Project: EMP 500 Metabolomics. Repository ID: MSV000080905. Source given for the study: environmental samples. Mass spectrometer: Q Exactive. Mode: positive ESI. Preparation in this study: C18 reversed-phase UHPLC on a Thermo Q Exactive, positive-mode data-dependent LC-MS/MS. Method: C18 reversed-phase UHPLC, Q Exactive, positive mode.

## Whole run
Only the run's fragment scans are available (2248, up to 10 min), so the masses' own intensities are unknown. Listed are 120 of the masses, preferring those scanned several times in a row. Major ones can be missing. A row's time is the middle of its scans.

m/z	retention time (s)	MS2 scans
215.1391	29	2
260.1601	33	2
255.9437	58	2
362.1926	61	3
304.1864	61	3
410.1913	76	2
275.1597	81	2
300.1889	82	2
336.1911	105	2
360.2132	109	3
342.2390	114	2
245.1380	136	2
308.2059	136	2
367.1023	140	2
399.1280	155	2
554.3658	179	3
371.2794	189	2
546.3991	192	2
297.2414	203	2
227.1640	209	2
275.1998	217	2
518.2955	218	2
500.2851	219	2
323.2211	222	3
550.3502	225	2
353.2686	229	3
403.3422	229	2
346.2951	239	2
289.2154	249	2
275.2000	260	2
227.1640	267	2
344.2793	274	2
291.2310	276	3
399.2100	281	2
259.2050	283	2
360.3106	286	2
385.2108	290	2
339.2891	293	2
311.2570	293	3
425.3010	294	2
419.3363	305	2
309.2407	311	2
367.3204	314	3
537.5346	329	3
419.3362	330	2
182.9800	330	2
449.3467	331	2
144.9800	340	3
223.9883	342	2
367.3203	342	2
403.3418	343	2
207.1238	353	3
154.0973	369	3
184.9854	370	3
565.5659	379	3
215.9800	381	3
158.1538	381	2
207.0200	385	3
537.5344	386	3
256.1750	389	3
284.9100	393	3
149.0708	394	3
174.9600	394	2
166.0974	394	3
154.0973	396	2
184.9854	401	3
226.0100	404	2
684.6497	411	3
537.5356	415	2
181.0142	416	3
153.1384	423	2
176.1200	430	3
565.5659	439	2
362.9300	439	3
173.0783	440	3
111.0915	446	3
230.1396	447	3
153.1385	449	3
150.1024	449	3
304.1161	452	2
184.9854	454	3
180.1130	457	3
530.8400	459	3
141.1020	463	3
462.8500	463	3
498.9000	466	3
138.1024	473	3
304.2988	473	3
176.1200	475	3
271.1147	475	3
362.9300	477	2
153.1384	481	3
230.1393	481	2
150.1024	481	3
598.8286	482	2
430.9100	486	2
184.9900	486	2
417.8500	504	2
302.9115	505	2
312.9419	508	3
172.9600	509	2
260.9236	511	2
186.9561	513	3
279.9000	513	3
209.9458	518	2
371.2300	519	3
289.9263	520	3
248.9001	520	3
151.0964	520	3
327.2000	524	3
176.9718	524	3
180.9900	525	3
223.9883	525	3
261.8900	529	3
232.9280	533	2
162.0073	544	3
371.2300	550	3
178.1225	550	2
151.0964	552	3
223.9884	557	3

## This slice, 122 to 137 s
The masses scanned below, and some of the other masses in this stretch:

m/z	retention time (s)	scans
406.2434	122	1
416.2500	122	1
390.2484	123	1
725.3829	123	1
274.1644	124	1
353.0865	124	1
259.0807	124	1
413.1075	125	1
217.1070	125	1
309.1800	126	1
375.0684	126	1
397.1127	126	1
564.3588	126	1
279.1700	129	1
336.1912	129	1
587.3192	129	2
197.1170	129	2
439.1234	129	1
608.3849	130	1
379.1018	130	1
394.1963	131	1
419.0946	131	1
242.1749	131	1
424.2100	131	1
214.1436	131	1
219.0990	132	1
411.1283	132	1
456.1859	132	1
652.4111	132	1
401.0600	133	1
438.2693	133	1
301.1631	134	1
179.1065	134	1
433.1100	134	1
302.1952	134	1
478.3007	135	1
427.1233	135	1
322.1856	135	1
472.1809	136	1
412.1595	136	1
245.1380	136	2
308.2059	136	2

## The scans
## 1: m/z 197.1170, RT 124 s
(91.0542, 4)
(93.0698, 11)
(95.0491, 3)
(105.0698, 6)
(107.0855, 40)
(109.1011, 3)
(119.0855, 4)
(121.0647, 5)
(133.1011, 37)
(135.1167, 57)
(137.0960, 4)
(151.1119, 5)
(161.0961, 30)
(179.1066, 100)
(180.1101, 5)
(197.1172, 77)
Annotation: [M+H]+, C11H16O3, OC1CC(C)(C)C2=CC(=O)OC2(C)C1, Loliolide [level 2]. Belongs to Organoheterocyclic compounds / Benzofurans.
Peak formulas, by exact mass: 91.0542 C7H7+ loss of C4H10O3; 93.0698 C7H9+ loss of C4H8O3; 95.0491 C6H7O+ loss of C5H10O2; 105.0698 C8H9+ loss of C3H8O3; 107.0855 C8H11+ loss of C3H6O3; 109.1011 C8H13+ loss of C3H4O3; 119.0855 C9H11+ loss of C2H6O3; 121.0647 C8H9O+ loss of C3H8O2; 133.1011 C10H13+ loss of CH2O2 + H2O; 135.1167 C10H15+ loss of CH2O3; 137.0960 C9H13O+ loss of C2H4O2; 151.1119 C10H15O+ loss of CH2O2; 161.0961 C11H13O+ loss of 2 H2O; 179.1066 C11H15O2+ loss of H2O; 197.1172 C11H17O3+ precursor

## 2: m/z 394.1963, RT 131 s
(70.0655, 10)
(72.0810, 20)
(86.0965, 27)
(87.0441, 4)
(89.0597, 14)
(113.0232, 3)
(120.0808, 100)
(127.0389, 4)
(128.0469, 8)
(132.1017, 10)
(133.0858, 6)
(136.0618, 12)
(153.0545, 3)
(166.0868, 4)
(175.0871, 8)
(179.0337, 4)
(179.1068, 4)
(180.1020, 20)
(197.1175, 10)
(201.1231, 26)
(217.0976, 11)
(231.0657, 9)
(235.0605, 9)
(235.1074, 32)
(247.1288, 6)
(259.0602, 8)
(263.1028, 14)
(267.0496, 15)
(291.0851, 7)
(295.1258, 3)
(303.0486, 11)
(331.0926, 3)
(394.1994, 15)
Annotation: Likely formula C19H27N3O6 ([M+H]+, ion C19H28N3O6+). Confidence 1.00. Class: Polypeptides.
Peak formulas, by exact mass: 70.0655 C4H8N+; 72.0810 C4H10N+; 86.0965 C5H12N+; 89.0597 C4H9O2+; 120.0808 C8H10N+; 132.1017 C6H14NO2+; 133.0858 C6H13O3+; 175.0871 C10H11N2O+; 180.1020 C10H14NO2+; 197.1175 C11H17O3+ loss of C8H11N3O3; 201.1231 C9H17N2O3+ loss of C10H11NO3; 217.0976 C12H13N2O2+ loss of C7H15NO4; 231.0657 C13H11O4+ loss of C6H17N3O2; 235.0605 C12H11O5+ loss of C7H17N3O; 235.1074 C12H15N2O3+ loss of C7H13NO3; 247.1288 C10H19N2O5+ loss of C9H9NO; 263.1028 C13H15N2O4+ loss of C6H13NO2; 267.0496 C10H9N3O6+•; 394.1994 C19H28N3O6+ precursor
Possible structures for C19H27N3O6 [M+H]+ (probability): Phe-Asp-Ile, CCC(C)C(NC(=O)C(CC(=O)O)NC(=O)C(N)Cc1ccccc1)C(=O)O (0.16); Phe-Asp-Leu, CC(C)CC(NC(=O)C(CC(=O)O)NC(=O)C(N)Cc1ccccc1)C(=O)O (0.06); not listed (0.78)

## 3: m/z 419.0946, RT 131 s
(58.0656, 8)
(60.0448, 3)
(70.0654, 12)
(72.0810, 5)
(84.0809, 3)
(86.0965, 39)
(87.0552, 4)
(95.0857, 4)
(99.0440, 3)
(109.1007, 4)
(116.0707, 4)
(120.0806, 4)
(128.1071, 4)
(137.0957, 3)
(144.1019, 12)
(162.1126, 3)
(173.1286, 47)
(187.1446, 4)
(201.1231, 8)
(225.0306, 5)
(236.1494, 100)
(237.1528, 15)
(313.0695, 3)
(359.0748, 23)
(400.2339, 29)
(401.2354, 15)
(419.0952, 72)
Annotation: Precursor loses C2H4O2 to 359.0748. Small ions: 144.1019 C7H14NO2+, 86.0965 C5H12N+, 70.0654 C4H8N+, 58.0656 C3H8N+. Commonly read as 86.0965 (leucine or isoleucine immonium), though other structures fit. No formula scored well. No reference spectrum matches.

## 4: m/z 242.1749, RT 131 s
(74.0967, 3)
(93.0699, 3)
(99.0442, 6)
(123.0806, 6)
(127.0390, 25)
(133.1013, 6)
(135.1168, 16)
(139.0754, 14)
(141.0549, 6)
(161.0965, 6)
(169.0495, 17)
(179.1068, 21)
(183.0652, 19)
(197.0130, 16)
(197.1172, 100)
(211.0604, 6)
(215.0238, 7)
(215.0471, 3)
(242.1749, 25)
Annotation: Tentative composition C13H24NO3+. Confidence 0.83.
Peak formulas, by exact mass: 99.0442 C5H7O2+ loss of C8H17NO; 123.0806 C8H11O+ loss of C5H13NO2; 127.0390 C6H7O3+ loss of C7H17N; 133.1013 C10H13+; 135.1168 C10H15+ loss of C3H9NO3; 139.0754 C8H11O2+ loss of C5H13NO; 141.0549 C7H9O3+ loss of C6H15N; 161.0965 C11H13O+; 179.1068 C11H15O2+; 197.1172 C11H17O3+ loss of C2H7N; 242.1749 C13H24NO3+ precursor

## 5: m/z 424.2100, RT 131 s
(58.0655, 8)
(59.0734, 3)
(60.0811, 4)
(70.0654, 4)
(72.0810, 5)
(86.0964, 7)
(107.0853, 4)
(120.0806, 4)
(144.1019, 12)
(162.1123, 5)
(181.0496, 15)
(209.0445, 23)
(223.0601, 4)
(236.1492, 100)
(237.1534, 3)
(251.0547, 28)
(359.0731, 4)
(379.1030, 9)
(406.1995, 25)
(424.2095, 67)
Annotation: Precursor loses H2O to 406.1995. Small ions: 144.1019 C7H14NO2+, 86.0964 C5H12N+, 72.0810 C4H10N+, 58.0655 C3H8N+. Formula candidates: C18H35NO8P+, score 0.44. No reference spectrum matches.

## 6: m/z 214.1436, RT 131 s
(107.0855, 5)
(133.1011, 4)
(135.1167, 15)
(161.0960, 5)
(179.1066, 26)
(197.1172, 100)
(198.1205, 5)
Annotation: Elutes with scan 1, and the two masses fit one molecule, C11H16O3, as [M+H]+ there and [M+NH4]+ here. [M+NH4]+ of C11H16O3, probably Loliolide, CC1(C)CC(O)CC2(C)OC(=O)C=C12. Confidence 0.77.
Peak formulas, by exact mass: 107.0855 C8H11+ loss of C3H9NO3; 133.1011 C10H13+; 135.1167 C10H15+ loss of CH5NO3; 161.0960 C11H13O+ loss of 2 H2O + NH3; 179.1066 C11H15O2+ loss of H2O + NH3; 197.1172 C11H17O3+ loss of NH3
Possible structures for C11H16O3 [M+NH4]+ (probability): Loliolide, CC1(C)CC(O)CC2(C)OC(=O)C=C12 (0.77); 8-hydroxy-5,5-dimethyl-4-oxatricyclo[5.2.1.02,6]decan-3-one, CC1(C)OC(=O)C2C3CC(O)C(C3)C21 (0.07); not listed (0.16)

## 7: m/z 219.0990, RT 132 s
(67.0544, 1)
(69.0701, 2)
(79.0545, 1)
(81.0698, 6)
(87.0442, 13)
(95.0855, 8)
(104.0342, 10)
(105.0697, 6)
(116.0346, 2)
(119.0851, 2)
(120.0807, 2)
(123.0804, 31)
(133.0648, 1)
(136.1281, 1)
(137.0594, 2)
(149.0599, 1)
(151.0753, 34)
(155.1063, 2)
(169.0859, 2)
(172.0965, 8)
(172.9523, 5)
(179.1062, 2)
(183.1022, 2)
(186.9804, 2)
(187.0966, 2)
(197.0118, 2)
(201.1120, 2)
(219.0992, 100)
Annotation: Appears at about the same time as scan 1, and the two masses fit one molecule, C11H16O3, as [M+H]+ there and [M+Na]+ here. That would make the ion C11H16NaO3+.
Peak formulas, by exact mass: 69.0701 C5H9+ loss of C6H7NaO3; 81.0698 C6H9+ loss of C5H7NaO3; 87.0442 C4H7O2+ loss of C7H9NaO; 95.0855 C7H11+ loss of C4H5NaO3; 105.0697 C8H9+ loss of C3H7NaO3; 119.0851 C9H11+ loss of C2H5NaO3; 123.0804 C8H11O+ loss of C3H5NaO2; 133.0648 C9H9O+; 137.0594 C8H9O2+ loss of C3H7NaO; 151.0753 C9H11O2+ loss of C2H5NaO; 155.1063 C9H15O2+ loss of C2HNaO; 169.0859 C9H13O3+ loss of C2H3Na; 179.1062 C11H15O2+ loss of HNaO; 183.1022 C10H15O3+ loss of CHNa; 219.0992 C11H16NaO3+ precursor

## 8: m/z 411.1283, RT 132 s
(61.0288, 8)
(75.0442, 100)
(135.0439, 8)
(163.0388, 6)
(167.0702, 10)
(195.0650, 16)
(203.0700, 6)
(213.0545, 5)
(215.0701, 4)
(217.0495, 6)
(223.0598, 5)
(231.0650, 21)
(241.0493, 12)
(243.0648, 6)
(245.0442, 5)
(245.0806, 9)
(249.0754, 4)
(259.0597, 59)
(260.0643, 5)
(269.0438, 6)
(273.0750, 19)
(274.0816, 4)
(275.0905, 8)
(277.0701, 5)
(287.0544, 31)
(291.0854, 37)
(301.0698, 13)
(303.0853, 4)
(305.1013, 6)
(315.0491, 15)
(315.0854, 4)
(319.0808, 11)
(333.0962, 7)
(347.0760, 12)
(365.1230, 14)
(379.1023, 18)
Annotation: Likely formula C19H22O10 ([M+H]+, ion C19H23O10+). Confidence 0.96.
Peak formulas, by exact mass: 61.0288 C2H5O2+; 75.0442 C3H7O2+; 135.0439 C8H7O2+; 163.0388 C9H7O3+; 167.0702 C9H11O3+; 195.0650 C10H11O4+; 203.0700 C12H11O3+; 213.0545 C13H9O3+ loss of C6H14O7; 217.0495 C12H9O4+ loss of C7H14O6; 223.0598 C11H11O5+ loss of C8H12O5; 231.0650 C13H11O4+ loss of C6H12O6; 243.0648 C14H11O4+ loss of C5H12O6; 245.0442 C13H9O5+ loss of C6H14O5; 245.0806 C14H13O4+ loss of C5H10O6; 249.0754 C13H13O5+ loss of C6H10O5; 259.0597 C14H11O5+ loss of C5H12O5; 273.0750 C15H13O5+ loss of C4H10O5; 275.0905 C15H15O5+ loss of C4H8O5; 277.0701 C14H13O6+ loss of C5H10O4; 291.0854 C15H15O6+ loss of C4H8O4; 301.0698 C16H13O6+; 305.1013 C16H17O6+ loss of C3H6O4; 315.0491 C16H11O7+; 319.0808 C16H15O7+ loss of C3H8O3; 333.0962 C17H17O7+ loss of C2H6O3; 347.0760 C17H15O8+; 365.1230 C18H21O8+ loss of CH2O2; 379.1023 C18H19O9+ loss of CH4O

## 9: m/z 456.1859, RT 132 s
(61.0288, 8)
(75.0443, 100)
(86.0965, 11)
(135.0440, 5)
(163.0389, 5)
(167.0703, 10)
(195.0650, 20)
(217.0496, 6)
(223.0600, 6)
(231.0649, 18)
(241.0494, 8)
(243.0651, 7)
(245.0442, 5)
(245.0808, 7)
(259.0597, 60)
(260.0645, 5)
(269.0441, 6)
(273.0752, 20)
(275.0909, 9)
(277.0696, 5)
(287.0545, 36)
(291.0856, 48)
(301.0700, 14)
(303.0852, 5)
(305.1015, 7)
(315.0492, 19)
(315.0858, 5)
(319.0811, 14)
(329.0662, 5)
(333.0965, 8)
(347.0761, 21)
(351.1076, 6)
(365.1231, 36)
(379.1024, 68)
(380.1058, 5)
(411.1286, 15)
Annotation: Tentative composition C21H30NO10+. This scan alone may not settle the call. Confidence 0.75.
Peak formulas, by exact mass: 61.0288 C2H5O2+; 75.0443 C3H7O2+; 135.0440 C8H7O2+; 163.0389 C9H7O3+; 167.0703 C9H11O3+; 195.0650 C10H11O4+; 217.0496 C12H9O4+; 223.0600 C11H11O5+; 231.0649 C13H11O4+; 241.0494 C14H9O4+; 243.0651 C14H11O4+; 245.0442 C13H9O5+; 245.0808 C14H13O4+; 275.0909 C15H15O5+ loss of C6H15NO5; 277.0696 C14H13O6+ loss of C7H17NO4; 291.0856 C15H15O6+ loss of C6H15NO4; 305.1015 C16H17O6+ loss of C5H13NO4; 351.1076 C17H19O8+ loss of C4H11NO2; 365.1231 C18H21O8+ loss of C3H9NO2; 379.1024 C18H19O9+; 411.1286 C19H23O10+ loss of C2H7N

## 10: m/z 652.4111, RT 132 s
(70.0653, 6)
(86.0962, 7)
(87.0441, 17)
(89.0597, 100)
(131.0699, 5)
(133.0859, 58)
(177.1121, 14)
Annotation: Tentative composition C28H62NO15+. Confidence 0.90. Class: Organooxygen compounds.
Peak formulas, by exact mass: 87.0441 C4H7O2+; 89.0597 C4H9O2+; 131.0699 C6H11O3+; 133.0859 C6H13O3+; 177.1121 C8H17O4+

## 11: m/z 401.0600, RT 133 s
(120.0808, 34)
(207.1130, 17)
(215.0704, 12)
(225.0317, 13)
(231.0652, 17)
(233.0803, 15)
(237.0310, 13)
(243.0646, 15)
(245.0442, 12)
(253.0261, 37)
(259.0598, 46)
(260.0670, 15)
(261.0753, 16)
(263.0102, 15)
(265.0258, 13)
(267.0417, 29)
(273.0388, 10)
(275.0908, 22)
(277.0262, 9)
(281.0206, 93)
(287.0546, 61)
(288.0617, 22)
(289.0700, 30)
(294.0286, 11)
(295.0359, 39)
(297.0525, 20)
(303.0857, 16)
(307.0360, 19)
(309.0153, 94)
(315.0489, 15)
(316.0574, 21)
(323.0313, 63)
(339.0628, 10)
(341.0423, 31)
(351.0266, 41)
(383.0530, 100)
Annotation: Reads as metal adduct ion. Confidence 0.56.

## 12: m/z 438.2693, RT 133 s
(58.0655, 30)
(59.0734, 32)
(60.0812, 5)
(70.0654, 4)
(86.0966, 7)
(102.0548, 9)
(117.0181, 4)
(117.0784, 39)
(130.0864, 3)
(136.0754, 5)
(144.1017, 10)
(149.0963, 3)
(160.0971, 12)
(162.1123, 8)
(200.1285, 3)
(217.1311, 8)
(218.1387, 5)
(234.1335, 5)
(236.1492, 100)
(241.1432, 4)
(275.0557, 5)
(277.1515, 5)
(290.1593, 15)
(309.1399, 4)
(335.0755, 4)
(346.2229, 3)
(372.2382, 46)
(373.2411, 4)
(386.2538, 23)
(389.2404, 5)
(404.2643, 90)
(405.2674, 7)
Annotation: Formula candidates: C20H40NO9+, score 0.80. Assuming C20H40NO9+: fragments: 372.2382 C19H34NO6+, 290.1593 C13H24NO6+, 236.1492 C10H22NO5+, 234.1335 C10H20NO5+, 218.1387 C10H20NO4+, 162.1123 C7H16NO3+, 160.0971 C7H14NO3+. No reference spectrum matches.

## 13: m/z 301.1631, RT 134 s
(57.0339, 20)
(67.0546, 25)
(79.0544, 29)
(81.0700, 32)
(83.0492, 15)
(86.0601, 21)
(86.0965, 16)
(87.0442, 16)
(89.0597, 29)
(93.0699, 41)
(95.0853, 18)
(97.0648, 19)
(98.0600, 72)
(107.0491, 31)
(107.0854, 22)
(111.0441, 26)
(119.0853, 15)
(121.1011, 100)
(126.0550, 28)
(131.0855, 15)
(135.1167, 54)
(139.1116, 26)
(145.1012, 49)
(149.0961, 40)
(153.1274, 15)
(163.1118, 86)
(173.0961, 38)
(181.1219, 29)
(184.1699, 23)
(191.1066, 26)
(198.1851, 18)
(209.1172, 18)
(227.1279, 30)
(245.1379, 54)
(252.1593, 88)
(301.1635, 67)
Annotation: Precursor loses C6H10O5 to 139.1116, C6H12O6 to 121.1011. Small ions: 163.1118 C11H15O+, 153.1274 C10H17O+, 149.0961 C10H13O+, 145.1012 C11H13+, 135.1167 C10H15+, 131.0855 C10H11+, 126.0550 C6H8NO2+, 121.1011 C9H13+, 119.0853 C9H11+, 111.0441 C6H7O2+, 107.0854 C8H11+, 98.0600 C5H8NO+, 97.0648 C6H9O+, 95.0853 C7H11+, 93.0699 C7H9+, 89.0597 C4H9O2+, 87.0442 C4H7O2+, 86.0965 C5H12N+, 86.0601 C4H8NO+, 83.0492 C5H7O+, 81.0700 C6H9+, 79.0544 C6H7+, 67.0546 C5H7+, 57.0339 C3H5O+. Commonly read as 89.0597 (polyethylene glycol unit), 86.0965 (leucine or isoleucine immonium), though other structures fit. No formula scored well. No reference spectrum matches.

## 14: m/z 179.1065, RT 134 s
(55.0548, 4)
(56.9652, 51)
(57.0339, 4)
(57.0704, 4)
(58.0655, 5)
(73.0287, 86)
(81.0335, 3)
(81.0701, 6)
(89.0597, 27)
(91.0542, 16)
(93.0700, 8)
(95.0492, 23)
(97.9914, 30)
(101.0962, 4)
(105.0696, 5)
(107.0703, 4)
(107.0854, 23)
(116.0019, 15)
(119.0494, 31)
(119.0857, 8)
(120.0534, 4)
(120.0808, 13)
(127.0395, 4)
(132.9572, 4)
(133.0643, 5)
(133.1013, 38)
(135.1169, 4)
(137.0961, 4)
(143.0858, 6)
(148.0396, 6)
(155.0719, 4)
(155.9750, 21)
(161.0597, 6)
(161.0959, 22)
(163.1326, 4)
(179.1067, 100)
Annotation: Appears at about the same time as scan 1, and the two masses fit one molecule, C11H16O3, as [M+H]+ there and [M+H-H2O]+ here. Going by this scan only: Precursor loses H2O to 161.0959, CH2O2 to 133.1013. Small ions: 133.1013 C10H13+, 120.0808 C8H10N+, 119.0857 C9H11+, 107.0854 C8H11+, 105.0696 C8H9+, 95.0492 C6H7O+, 93.0700 C7H9+, 91.0542 C7H7+, 81.0701 C6H9+, 73.0287 C3H5O2+, 58.0655 C3H8N+. Commonly read as 91.0542 (benzyl or tropylium), though other structures fit. No formula scored well. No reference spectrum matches.

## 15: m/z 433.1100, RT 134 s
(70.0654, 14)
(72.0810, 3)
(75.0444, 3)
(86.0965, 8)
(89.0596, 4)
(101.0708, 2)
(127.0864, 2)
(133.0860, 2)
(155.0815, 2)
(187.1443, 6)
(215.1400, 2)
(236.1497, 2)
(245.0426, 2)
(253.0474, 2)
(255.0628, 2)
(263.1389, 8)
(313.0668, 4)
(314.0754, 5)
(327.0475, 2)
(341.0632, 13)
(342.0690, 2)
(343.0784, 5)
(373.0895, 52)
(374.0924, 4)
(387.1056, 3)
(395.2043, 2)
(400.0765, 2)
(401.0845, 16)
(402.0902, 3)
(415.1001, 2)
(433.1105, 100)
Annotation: Comes out with scan 8, and together they fit one molecule, C19H22O10, as [M+H]+ there and [M+Na]+ here. From this scan alone: Precursor loses CH4O to 401.0845, C2H4O2 to 373.0895. Small ions: 89.0596 C4H9O2+, 86.0965 C5H12N+, 75.0444 C3H7O2+, 72.0810 C4H10N+, 70.0654 C4H8N+. Commonly read as 70.0654 (proline immonium), though other structures fit. No formula scored well. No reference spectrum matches.

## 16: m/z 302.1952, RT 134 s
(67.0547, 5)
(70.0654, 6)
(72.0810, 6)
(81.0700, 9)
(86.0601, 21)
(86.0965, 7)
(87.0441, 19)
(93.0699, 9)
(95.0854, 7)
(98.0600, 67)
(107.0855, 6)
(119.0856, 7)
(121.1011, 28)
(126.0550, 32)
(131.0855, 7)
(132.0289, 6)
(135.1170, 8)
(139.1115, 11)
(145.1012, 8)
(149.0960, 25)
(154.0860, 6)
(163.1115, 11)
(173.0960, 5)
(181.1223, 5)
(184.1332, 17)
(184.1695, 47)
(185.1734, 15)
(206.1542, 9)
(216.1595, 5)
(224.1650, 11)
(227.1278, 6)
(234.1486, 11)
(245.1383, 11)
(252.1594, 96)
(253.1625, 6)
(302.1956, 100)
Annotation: Likely formula C15H27NO5 ([M+H]+, ion C15H28NO5+). Confidence 0.93. Class: Carboxylic acids and derivatives.
Peak formulas, by exact mass: 67.0547 C5H7+; 70.0654 C4H8N+; 72.0810 C4H10N+; 81.0700 C6H9+; 86.0601 C4H8NO+; 86.0965 C5H12N+; 87.0441 C4H7O2+; 93.0699 C7H9+; 95.0854 C7H11+; 98.0600 C5H8NO+; 107.0855 C8H11+ loss of C7H17NO5; 119.0856 C9H11+; 121.1011 C9H13+ loss of C6H15NO5; 126.0550 C6H8NO2+ loss of C9H20O3; 131.0855 C10H11+; 132.0289 C4H6NO4+ loss of C11H22O; 135.1170 C10H15+ loss of C5H13NO5; 139.1115 C9H15O+ loss of C6H13NO4; 145.1012 C11H13+; 149.0960 C10H13O+; 154.0860 C8H12NO2+ loss of C7H16O3; 163.1115 C11H15O+; 173.0960 C12H13O+; 181.1223 C11H17O2+ loss of C4H11NO3; 184.1332 C10H18NO2+ loss of C5H10O3; 184.1695 C11H22NO+ loss of C4H6O4; 206.1542 C13H20NO+; 216.1595 C11H22NO3+ loss of C4H6O2; 224.1650 C13H22NO2+ loss of C2H6O3; 227.1278 C12H19O4+ loss of C3H9NO; 234.1486 C14H20NO2+; 245.1383 C12H21O5+ loss of C3H7N; 252.1594 C14H22NO3+; 302.1956 C15H28NO5+ precursor

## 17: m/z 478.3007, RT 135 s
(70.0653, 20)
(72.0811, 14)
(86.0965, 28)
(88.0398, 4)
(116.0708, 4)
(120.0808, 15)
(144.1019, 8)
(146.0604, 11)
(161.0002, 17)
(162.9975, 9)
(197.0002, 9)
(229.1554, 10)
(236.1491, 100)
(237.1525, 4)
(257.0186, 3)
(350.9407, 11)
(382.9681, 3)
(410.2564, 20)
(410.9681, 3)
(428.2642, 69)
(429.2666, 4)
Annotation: Small ions: 144.1019 C7H14NO2+, 120.0808 C8H10N+, 86.0965 C5H12N+, 72.0811 C4H10N+, 70.0653 C4H8N+. Commonly read as 86.0965 (leucine or isoleucine immonium), 70.0653 (proline immonium), though other structures fit. No formula scored well. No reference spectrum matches.

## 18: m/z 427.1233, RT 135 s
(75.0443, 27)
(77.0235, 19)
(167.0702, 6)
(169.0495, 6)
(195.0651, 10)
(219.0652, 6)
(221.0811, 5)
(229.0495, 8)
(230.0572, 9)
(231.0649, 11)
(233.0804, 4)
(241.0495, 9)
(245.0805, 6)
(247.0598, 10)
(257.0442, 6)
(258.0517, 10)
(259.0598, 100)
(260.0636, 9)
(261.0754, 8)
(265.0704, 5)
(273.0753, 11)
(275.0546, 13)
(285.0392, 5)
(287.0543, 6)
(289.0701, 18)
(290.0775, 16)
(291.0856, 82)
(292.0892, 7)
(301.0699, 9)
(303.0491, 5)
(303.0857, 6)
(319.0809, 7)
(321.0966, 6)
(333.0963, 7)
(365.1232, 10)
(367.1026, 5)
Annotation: Precursor loses C6H12O6 to 247.0598. Small ions: 77.0235 C2H5O3+, 75.0443 C3H7O2+. Formula candidates: C20H19N4O7+, score 0.13. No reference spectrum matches.

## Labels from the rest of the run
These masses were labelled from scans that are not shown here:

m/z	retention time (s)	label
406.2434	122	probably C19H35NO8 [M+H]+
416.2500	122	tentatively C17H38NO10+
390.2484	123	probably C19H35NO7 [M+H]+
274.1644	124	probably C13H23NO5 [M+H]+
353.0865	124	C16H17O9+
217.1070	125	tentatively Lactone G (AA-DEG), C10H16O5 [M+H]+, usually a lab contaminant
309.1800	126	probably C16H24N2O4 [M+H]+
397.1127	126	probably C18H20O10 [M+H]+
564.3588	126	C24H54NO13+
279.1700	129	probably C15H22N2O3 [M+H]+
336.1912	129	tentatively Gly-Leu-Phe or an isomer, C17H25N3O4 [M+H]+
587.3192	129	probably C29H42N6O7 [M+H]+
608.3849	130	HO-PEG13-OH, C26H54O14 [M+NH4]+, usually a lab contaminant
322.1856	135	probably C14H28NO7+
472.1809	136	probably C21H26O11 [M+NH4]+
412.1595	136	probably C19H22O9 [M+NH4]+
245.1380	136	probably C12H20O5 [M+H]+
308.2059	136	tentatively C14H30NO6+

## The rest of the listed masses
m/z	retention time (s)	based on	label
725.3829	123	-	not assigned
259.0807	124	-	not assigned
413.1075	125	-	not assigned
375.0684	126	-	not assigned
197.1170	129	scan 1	putatively Loliolide, C11H16O3 [M+H]+
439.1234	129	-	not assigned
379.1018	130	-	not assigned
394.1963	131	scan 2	probably C19H27N3O6 [M+H]+
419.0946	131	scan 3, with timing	probably [M+Na]+ of the molecule that gives 397.1127 (C18H20O10)
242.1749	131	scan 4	tentatively C13H24NO3+
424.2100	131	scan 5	not assigned
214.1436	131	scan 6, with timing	probably [M+NH4]+ of the molecule that gives 197.1170 (putatively Loliolide)
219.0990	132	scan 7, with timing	probably [M+Na]+ of the molecule that gives 197.1170 (putatively Loliolide)
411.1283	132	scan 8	probably C19H22O10 [M+H]+
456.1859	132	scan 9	tentatively C21H30NO10+
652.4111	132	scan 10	tentatively C28H62NO15+
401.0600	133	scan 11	probably a metal adduct ion
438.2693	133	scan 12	not assigned
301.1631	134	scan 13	not assigned
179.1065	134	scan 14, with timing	probably [M+H-H2O]+ of the molecule that gives 197.1170 (putatively Loliolide)
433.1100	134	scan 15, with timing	probably [M+Na]+ of the molecule that gives 411.1283 (C19H22O10)
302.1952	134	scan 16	probably C15H27NO5 [M+H]+
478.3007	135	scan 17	not assigned
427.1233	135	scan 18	not assigned

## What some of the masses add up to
- At 126 s, 2 masses probably come from one molecule, C18H20O10: 397.1127 [M+H]+ and 419.0946 [M+Na]+.
- At 129 s, 4 masses probably come from one molecule, putatively Loliolide (C11H16O3): 197.1170 [M+H]+, 219.0990 [M+Na]+, 214.1436 [M+NH4]+ and 179.1065 [M+H-H2O]+.
- At 132 s, 2 masses probably come from one molecule, C19H22O10: 411.1283 [M+H]+ and 433.1100 [M+Na]+.